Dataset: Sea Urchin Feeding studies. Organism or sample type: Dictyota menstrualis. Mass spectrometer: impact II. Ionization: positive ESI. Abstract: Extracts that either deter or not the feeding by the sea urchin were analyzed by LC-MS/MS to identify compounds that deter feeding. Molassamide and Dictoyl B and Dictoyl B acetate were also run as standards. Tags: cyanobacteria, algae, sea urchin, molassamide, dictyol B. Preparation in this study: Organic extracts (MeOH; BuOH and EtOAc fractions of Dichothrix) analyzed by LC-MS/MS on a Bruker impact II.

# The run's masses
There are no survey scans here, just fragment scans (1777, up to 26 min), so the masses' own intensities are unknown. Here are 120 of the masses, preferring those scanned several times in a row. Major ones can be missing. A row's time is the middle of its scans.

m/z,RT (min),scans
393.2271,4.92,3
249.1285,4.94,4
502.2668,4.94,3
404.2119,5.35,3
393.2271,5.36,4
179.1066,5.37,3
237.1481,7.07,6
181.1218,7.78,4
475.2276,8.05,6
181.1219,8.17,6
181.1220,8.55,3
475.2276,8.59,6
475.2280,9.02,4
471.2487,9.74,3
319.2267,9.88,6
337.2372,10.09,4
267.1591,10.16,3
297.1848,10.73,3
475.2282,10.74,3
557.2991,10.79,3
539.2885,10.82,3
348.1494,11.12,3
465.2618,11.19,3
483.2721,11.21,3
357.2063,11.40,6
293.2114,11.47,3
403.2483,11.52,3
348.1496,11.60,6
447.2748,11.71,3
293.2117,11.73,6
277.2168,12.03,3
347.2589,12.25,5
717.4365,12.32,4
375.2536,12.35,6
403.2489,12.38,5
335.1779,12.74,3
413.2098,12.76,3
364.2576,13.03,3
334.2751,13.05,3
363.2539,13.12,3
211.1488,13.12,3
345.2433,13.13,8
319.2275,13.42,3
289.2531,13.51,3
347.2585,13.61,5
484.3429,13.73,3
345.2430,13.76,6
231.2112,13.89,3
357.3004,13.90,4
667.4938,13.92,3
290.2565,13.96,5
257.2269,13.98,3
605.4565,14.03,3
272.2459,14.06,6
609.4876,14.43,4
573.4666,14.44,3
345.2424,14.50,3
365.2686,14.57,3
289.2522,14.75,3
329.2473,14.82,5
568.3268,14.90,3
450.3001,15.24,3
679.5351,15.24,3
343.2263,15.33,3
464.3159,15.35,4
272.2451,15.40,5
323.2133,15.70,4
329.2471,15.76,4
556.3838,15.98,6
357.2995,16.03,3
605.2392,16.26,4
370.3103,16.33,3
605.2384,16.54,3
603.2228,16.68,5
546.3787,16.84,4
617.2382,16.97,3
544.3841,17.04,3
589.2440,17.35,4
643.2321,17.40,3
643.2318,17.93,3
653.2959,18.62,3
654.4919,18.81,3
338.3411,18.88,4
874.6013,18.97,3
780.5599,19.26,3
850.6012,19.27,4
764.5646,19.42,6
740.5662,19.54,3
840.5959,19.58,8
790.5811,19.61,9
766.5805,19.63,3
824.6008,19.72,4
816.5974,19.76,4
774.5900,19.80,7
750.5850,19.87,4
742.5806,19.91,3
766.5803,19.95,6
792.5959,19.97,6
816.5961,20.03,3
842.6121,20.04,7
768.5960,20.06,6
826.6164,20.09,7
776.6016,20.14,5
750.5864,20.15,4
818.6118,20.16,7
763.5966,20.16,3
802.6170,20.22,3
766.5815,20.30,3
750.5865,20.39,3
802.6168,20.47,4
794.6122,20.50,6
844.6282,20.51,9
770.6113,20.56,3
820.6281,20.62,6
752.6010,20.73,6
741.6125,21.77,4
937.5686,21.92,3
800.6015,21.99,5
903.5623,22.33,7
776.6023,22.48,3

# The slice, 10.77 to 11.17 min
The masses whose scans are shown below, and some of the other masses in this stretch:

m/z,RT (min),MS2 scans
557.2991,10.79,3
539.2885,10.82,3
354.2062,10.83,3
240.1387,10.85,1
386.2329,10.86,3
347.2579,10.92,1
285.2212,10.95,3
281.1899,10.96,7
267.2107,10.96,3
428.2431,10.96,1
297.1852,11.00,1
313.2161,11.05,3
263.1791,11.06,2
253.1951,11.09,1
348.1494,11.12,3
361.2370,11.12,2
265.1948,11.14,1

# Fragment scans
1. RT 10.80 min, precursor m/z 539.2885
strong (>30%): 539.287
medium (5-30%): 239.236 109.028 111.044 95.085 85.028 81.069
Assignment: Ion formula C25H47O10S+; adduct and structure open. This ion alone may not settle the call.
Fragment ions: m/z 81.069 C6H9+; m/z 85.028 C4H5O2+; m/z 95.085 C7H11+; m/z 109.028 C6H5O2+; m/z 111.044 C6H7O2+; m/z 239.236 C16H31O+; m/z 539.287 C25H47O10S+ (precursor)

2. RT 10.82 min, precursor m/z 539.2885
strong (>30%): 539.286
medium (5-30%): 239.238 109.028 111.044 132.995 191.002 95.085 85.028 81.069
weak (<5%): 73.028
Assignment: Ion formula C25H47O10S+; adduct and structure open. This ion alone may not settle the call.
Fragment ions: m/z 73.028 C3H5O2+; m/z 81.069 C6H9+; m/z 85.028 C4H5O2+; m/z 95.085 C7H11+; m/z 109.028 C6H5O2+; m/z 111.044 C6H7O2+; m/z 132.995 C4H5O3S+; m/z 239.238 C16H31O+; m/z 539.286 C25H47O10S+ (precursor)

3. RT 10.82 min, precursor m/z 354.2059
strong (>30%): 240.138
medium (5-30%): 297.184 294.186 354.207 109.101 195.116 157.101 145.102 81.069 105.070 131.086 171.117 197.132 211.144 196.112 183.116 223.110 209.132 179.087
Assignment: Ion formula C22H28NO3+; adduct and structure open.
Fragment ions: m/z 81.069 C6H9+; m/z 105.070 C8H9+; m/z 109.101 C8H13+; m/z 195.116 C15H15+ loss of C7H13NO3; m/z 196.112 C14H14N+ loss of C8H14O3; m/z 197.132 C15H17+ loss of C7H11NO3; m/z 209.132 C16H17+ loss of C6H11NO3; m/z 223.110 C16H15O+ loss of C6H13NO2; m/z 240.138 C16H18NO+ loss of C6H10O2; m/z 294.186 C20H24NO+ loss of C2H4O2; m/z 297.184 C20H25O2+ loss of C2H3NO; m/z 354.207 C22H28NO3+ (precursor)

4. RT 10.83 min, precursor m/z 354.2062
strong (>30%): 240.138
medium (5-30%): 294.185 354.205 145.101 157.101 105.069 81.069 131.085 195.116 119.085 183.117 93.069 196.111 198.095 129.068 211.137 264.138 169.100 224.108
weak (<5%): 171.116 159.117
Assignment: Ion formula C22H28NO3+; adduct and structure open.
Fragment ions: m/z 93.069 C7H9+; m/z 105.069 C8H9+; m/z 119.085 C9H11+; m/z 195.116 C15H15+ loss of C7H13NO3; m/z 196.111 C14H14N+ loss of C8H14O3; m/z 240.138 C16H18NO+ loss of C6H10O2; m/z 264.138 C18H18NO+ loss of C4H10O2; m/z 294.185 C20H24NO+ loss of C2H4O2; m/z 354.205 C22H28NO3+ (precursor)

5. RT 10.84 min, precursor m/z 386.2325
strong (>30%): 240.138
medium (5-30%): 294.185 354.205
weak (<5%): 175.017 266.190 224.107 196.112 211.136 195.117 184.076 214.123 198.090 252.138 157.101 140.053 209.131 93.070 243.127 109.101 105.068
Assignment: Ion formula C23H32NO4+; adduct and structure open.
Fragment ions: m/z 240.138 C16H18NO+ loss of C7H14O3; m/z 294.185 C20H24NO+ loss of C3H8O3; m/z 354.205 C22H28NO3+ loss of CH4O

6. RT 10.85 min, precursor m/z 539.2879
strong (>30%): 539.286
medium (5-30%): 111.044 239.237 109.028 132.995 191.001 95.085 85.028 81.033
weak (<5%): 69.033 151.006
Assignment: Ion formula C25H47O10S+; adduct and structure open. This ion alone may not settle the call.
Fragment ions: m/z 69.033 C4H5O+; m/z 81.033 C5H5O+; m/z 85.028 C4H5O2+; m/z 95.085 C7H11+; m/z 109.028 C6H5O2+; m/z 111.044 C6H7O2+; m/z 132.995 C4H5O3S+; m/z 151.006 C4H7O4S+; m/z 191.001 C6H7O5S+; m/z 239.237 C16H31O+; m/z 539.286 C25H47O10S+ (precursor)

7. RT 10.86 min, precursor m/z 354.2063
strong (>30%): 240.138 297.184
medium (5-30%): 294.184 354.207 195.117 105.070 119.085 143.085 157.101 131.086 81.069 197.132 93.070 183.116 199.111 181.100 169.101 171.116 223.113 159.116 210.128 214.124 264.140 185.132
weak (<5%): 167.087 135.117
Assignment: Ion formula C22H28NO3+; adduct and structure open.
Fragment ions: m/z 81.069 C6H9+; m/z 93.070 C7H9+; m/z 105.070 C8H9+; m/z 119.085 C9H11+; m/z 143.085 C11H11+; m/z 181.100 C14H13+ loss of C8H15NO3; m/z 195.117 C15H15+ loss of C7H13NO3; m/z 197.132 C15H17+ loss of C7H11NO3; m/z 199.111 C14H15O+ loss of C8H13NO2; m/z 210.128 C15H16N+ loss of C7H12O3; m/z 240.138 C16H18NO+ loss of C6H10O2; m/z 294.184 C20H24NO+ loss of C2H4O2; m/z 297.184 C20H25O2+ loss of C2H3NO; m/z 354.207 C22H28NO3+ (precursor)

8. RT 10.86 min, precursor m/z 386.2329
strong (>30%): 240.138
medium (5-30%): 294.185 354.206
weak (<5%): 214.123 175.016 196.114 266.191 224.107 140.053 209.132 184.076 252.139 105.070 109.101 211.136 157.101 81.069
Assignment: Ion formula C23H32NO4+; adduct and structure open.
Fragment ions: m/z 214.123 C14H16NO+ loss of C9H16O3; m/z 240.138 C16H18NO+ loss of C7H14O3; m/z 294.185 C20H24NO+ loss of C3H8O3; m/z 354.206 C22H28NO3+ loss of CH4O

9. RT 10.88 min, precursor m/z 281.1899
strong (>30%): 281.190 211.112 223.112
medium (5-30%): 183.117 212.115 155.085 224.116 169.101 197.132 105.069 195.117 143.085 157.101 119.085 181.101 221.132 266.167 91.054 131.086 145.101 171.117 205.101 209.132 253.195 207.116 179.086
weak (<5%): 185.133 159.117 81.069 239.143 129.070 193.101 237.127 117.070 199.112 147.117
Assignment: Ion formula C20H25O+; adduct and structure open.
Fragment ions: m/z 81.069 C6H9+; m/z 91.054 C7H7+ loss of C13H18O; m/z 105.069 C8H9+ loss of C12H16O; m/z 119.085 C9H11+ loss of C11H14O; m/z 129.070 C10H9+ loss of C10H16O; m/z 143.085 C11H11+ loss of C9H14O; m/z 155.085 C12H11+ loss of C8H14O; m/z 181.101 C14H13+ loss of C6H12O; m/z 193.101 C15H13+ loss of C5H12O; m/z 195.117 C15H15+ loss of C5H10O; m/z 197.132 C15H17+ loss of C5H8O; m/z 207.116 C16H15+ loss of C4H10O; m/z 209.132 C16H17+ loss of C4H8O; m/z 211.112 C15H15O+ loss of C5H10; m/z 221.132 C17H17+ loss of C3H8O; m/z 223.112 C16H15O+ loss of C4H10; m/z 237.127 C17H17O+ loss of C3H8; m/z 239.143 C17H19O+ loss of C3H6; m/z 253.195 C19H25+ loss of CO; m/z 281.190 C20H25O+ (precursor)

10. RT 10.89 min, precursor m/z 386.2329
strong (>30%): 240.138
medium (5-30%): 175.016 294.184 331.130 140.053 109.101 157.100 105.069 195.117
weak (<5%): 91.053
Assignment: Ion formula C23H32NO4+; adduct and structure open.
Fragment ions: m/z 91.053 C7H7+; m/z 105.069 C8H9+; m/z 109.101 C8H13+; m/z 195.117 C15H15+ loss of C8H17NO4; m/z 240.138 C16H18NO+ loss of C7H14O3; m/z 294.184 C20H24NO+ loss of C3H8O3

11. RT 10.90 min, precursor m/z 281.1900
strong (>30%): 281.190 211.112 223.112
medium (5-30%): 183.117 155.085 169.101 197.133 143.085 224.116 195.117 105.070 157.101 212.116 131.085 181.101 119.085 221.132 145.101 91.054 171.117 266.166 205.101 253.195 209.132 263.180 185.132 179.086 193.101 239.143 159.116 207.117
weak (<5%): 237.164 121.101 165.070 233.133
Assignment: Ion formula C20H25O+; adduct and structure open.
Fragment ions: m/z 91.054 C7H7+ loss of C13H18O; m/z 105.070 C8H9+ loss of C12H16O; m/z 119.085 C9H11+ loss of C11H14O; m/z 143.085 C11H11+ loss of C9H14O; m/z 155.085 C12H11+ loss of C8H14O; m/z 165.070 C13H9+ loss of C7H16O; m/z 179.086 C14H11+ loss of C6H14O; m/z 181.101 C14H13+ loss of C6H12O; m/z 193.101 C15H13+ loss of C5H12O; m/z 195.117 C15H15+ loss of C5H10O; m/z 197.133 C15H17+ loss of C5H8O; m/z 207.117 C16H15+ loss of C4H10O; m/z 209.132 C16H17+ loss of C4H8O; m/z 211.112 C15H15O+ loss of C5H10; m/z 221.132 C17H17+ loss of C3H8O; m/z 223.112 C16H15O+ loss of C4H10; m/z 237.164 C18H21+ loss of C2H4O; m/z 239.143 C17H19O+ loss of C3H6; m/z 253.195 C19H25+ loss of CO; m/z 263.180 C20H23+ loss of H2O; m/z 266.166 C19H22O+•; m/z 281.190 C20H25O+ (precursor)

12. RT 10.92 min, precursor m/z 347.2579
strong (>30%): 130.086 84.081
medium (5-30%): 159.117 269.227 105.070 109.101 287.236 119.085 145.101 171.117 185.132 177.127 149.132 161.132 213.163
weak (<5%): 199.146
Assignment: Precursor loses C2H4O2 to 287.236. Fragments with one fitting formula: 161.132 C12H17+, 149.132 C11H17+, 130.086 C6H12NO2+, 119.085 C9H11+, 109.101 C8H13+, 105.070 C8H9+, 84.081 C5H10N+. Commonly read as 84.081 (lysine or pipecolate immonium), though other structures fit. No confident formula. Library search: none.

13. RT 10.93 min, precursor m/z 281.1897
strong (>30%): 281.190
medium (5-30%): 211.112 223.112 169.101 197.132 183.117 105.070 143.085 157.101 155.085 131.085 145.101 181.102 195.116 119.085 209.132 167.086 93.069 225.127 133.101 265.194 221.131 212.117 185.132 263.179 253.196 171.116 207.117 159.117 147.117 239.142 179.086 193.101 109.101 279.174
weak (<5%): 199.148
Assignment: Ion formula C20H25O+; adduct and structure open.
Fragment ions: m/z 93.069 C7H9+ loss of C13H16O; m/z 105.070 C8H9+ loss of C12H16O; m/z 109.101 C8H13+ loss of C12H12O; m/z 119.085 C9H11+ loss of C11H14O; m/z 143.085 C11H11+ loss of C9H14O; m/z 155.085 C12H11+ loss of C8H14O; m/z 167.086 C13H11+ loss of C7H14O; m/z 181.102 C14H13+ loss of C6H12O; m/z 193.101 C15H13+ loss of C5H12O; m/z 195.116 C15H15+ loss of C5H10O; m/z 197.132 C15H17+ loss of C5H8O; m/z 199.148 C15H19+ loss of C5H6O; m/z 207.117 C16H15+ loss of C4H10O; m/z 209.132 C16H17+ loss of C4H8O; m/z 211.112 C15H15O+ loss of C5H10; m/z 221.131 C17H17+ loss of C3H8O; m/z 223.112 C16H15O+ loss of C4H10; m/z 225.127 C16H17O+ loss of C4H8; m/z 239.142 C17H19O+ loss of C3H6; m/z 253.196 C19H25+ loss of CO; m/z 263.179 C20H23+ loss of H2O; m/z 281.190 C20H25O+ (precursor)

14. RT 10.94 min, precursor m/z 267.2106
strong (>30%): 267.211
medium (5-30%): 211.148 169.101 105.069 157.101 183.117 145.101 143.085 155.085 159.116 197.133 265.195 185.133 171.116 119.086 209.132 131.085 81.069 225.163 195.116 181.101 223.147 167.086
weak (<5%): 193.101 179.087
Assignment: Ion formula C20H27+; adduct and structure open.
Fragment ions: m/z 81.069 C6H9+ loss of C14H18; m/z 105.069 C8H9+ loss of C12H18; m/z 119.086 C9H11+ loss of C11H16; m/z 143.085 C11H11+ loss of C9H16; m/z 155.085 C12H11+ loss of C8H16; m/z 167.086 C13H11+ loss of C7H16; m/z 181.101 C14H13+ loss of C6H14; m/z 195.116 C15H15+ loss of C5H12; m/z 197.133 C15H17+ loss of C5H10; m/z 209.132 C16H17+ loss of C4H10; m/z 211.148 C16H19+ loss of C4H8; m/z 223.147 C17H19+ loss of C3H8; m/z 225.163 C17H21+ loss of C3H6; m/z 267.211 C20H27+ (precursor)

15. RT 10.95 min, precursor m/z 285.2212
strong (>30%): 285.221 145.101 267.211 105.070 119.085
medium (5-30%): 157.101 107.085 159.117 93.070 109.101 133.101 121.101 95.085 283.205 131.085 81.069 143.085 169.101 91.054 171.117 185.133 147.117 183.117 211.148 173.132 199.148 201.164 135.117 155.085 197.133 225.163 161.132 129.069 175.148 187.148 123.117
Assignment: Ion formula C20H29O+; adduct and structure open.
Fragment ions: m/z 81.069 C6H9+; m/z 91.054 C7H7+ loss of C13H22O; m/z 93.070 C7H9+ loss of C13H20O; m/z 95.085 C7H11+ loss of C13H18O; m/z 105.070 C8H9+ loss of C12H20O; m/z 107.085 C8H11+ loss of C12H18O; m/z 109.101 C8H13+ loss of C12H16O; m/z 119.085 C9H11+ loss of C11H18O; m/z 123.117 C9H15+ loss of C11H14O; m/z 129.069 C10H9+ loss of C10H20O; m/z 135.117 C10H15+ loss of C10H14O; m/z 143.085 C11H11+ loss of C9H18O; m/z 155.085 C12H11+ loss of C8H18O; m/z 161.132 C12H17+ loss of C8H12O; m/z 173.132 C13H17+ loss of C7H12O; m/z 175.148 C13H19+ loss of C7H10O; m/z 187.148 C14H19+ loss of C6H10O; m/z 197.133 C15H17+ loss of C5H12O; m/z 199.148 C15H19+ loss of C5H10O; m/z 201.164 C15H21+ loss of C5H8O; m/z 211.148 C16H19+ loss of C4H10O; m/z 225.163 C17H21+ loss of C3H8O; m/z 267.211 C20H27+ loss of H2O; m/z 285.221 C20H29O+ (precursor)

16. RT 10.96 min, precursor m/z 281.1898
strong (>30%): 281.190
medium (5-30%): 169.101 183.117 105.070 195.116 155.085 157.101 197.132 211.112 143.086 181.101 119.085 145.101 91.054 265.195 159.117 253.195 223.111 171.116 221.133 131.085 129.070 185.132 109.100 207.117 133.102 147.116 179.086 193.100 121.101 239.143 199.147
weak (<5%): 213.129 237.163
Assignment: Ion formula C20H25O+; adduct and structure open.
Fragment ions: m/z 91.054 C7H7+ loss of C13H18O; m/z 105.070 C8H9+ loss of C12H16O; m/z 109.100 C8H13+ loss of C12H12O; m/z 119.085 C9H11+ loss of C11H14O; m/z 129.070 C10H9+ loss of C10H16O; m/z 143.086 C11H11+ loss of C9H14O; m/z 155.085 C12H11+ loss of C8H14O; m/z 179.086 C14H11+ loss of C6H14O; m/z 181.101 C14H13+ loss of C6H12O; m/z 193.100 C15H13+ loss of C5H12O; m/z 195.116 C15H15+ loss of C5H10O; m/z 197.132 C15H17+ loss of C5H8O; m/z 199.147 C15H19+ loss of C5H6O; m/z 207.117 C16H15+ loss of C4H10O; m/z 211.112 C15H15O+ loss of C5H10; m/z 221.133 C17H17+ loss of C3H8O; m/z 223.111 C16H15O+ loss of C4H10; m/z 237.163 C18H21+ loss of C2H4O; m/z 239.143 C17H19O+ loss of C3H6; m/z 253.195 C19H25+ loss of CO; m/z 281.190 C20H25O+ (precursor)

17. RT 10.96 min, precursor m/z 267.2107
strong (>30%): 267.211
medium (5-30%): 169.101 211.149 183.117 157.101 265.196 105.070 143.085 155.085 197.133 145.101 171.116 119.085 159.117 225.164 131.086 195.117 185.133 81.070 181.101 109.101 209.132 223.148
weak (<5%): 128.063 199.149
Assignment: Ion formula C20H27+; adduct and structure open.
Fragment ions: m/z 81.070 C6H9+ loss of C14H18; m/z 105.070 C8H9+ loss of C12H18; m/z 109.101 C8H13+ loss of C12H14; m/z 119.085 C9H11+ loss of C11H16; m/z 128.063 C10H8+•; m/z 143.085 C11H11+ loss of C9H16; m/z 155.085 C12H11+ loss of C8H16; m/z 181.101 C14H13+ loss of C6H14; m/z 195.117 C15H15+ loss of C5H12; m/z 197.133 C15H17+ loss of C5H10; m/z 209.132 C16H17+ loss of C4H10; m/z 223.148 C17H19+ loss of C3H8; m/z 225.164 C17H21+ loss of C3H6; m/z 267.211 C20H27+ (precursor)

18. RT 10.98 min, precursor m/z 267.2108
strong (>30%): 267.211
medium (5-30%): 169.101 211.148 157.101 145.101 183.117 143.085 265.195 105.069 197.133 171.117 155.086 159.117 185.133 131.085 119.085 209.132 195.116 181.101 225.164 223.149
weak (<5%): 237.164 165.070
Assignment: Ion formula C20H27+; adduct and structure open.
Fragment ions: m/z 105.069 C8H9+ loss of C12H18; m/z 119.085 C9H11+ loss of C11H16; m/z 143.085 C11H11+ loss of C9H16; m/z 155.086 C12H11+ loss of C8H16; m/z 181.101 C14H13+ loss of C6H14; m/z 195.116 C15H15+ loss of C5H12; m/z 197.133 C15H17+ loss of C5H10; m/z 209.132 C16H17+ loss of C4H10; m/z 211.148 C16H19+ loss of C4H8; m/z 223.149 C17H19+ loss of C3H8; m/z 225.164 C17H21+ loss of C3H6; m/z 237.164 C18H21+ loss of C2H6; m/z 267.211 C20H27+ (precursor)

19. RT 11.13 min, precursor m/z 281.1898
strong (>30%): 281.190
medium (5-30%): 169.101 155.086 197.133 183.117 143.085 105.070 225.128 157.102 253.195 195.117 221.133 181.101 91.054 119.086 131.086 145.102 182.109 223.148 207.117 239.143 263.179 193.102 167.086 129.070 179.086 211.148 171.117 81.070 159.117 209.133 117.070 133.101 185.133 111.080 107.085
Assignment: Ion formula C20H25O+; adduct and structure open.
Fragment ions: m/z 81.070 C6H9+; m/z 91.054 C7H7+ loss of C13H18O; m/z 105.070 C8H9+ loss of C12H16O; m/z 107.085 C8H11+ loss of C12H14O; m/z 111.080 C7H11O+ loss of C13H14; m/z 117.070 C9H9+ loss of C11H16O; m/z 119.086 C9H11+ loss of C11H14O; m/z 129.070 C10H9+ loss of C10H16O; m/z 143.085 C11H11+ loss of C9H14O; m/z 155.086 C12H11+ loss of C8H14O; m/z 167.086 C13H11+ loss of C7H14O; m/z 179.086 C14H11+ loss of C6H14O; m/z 181.101 C14H13+ loss of C6H12O; m/z 182.109 C14H14+•; m/z 195.117 C15H15+ loss of C5H10O; m/z 197.133 C15H17+ loss of C5H8O; m/z 207.117 C16H15+ loss of C4H10O; m/z 209.133 C16H17+ loss of C4H8O; m/z 211.148 C16H19+ loss of C4H6O; m/z 221.133 C17H17+ loss of C3H8O; m/z 223.148 C17H19+ loss of C3H6O; m/z 225.128 C16H17O+ loss of C4H8; m/z 239.143 C17H19O+ loss of C3H6; m/z 253.195 C19H25+ loss of CO; m/z 263.179 C20H23+ loss of H2O; m/z 281.190 C20H25O+ (precursor)

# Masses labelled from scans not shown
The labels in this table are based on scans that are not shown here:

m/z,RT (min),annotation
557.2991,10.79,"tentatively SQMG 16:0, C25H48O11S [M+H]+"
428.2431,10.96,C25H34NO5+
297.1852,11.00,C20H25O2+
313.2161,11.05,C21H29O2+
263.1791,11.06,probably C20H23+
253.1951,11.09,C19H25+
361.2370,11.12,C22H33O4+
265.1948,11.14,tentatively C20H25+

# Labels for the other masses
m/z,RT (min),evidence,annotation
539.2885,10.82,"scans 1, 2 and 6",probably C25H47O10S+
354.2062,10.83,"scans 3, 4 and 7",C22H28NO3+
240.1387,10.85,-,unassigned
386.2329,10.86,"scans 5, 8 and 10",C23H32NO4+
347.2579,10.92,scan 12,unassigned
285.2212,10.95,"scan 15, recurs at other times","C20H29O+ (perhaps background, or a peak's tail)"
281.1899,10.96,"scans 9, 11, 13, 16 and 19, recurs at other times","C20H25O+ (perhaps background, or a peak's tail)"
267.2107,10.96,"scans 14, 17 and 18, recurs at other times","C20H27+ (perhaps background, or a peak's tail)"
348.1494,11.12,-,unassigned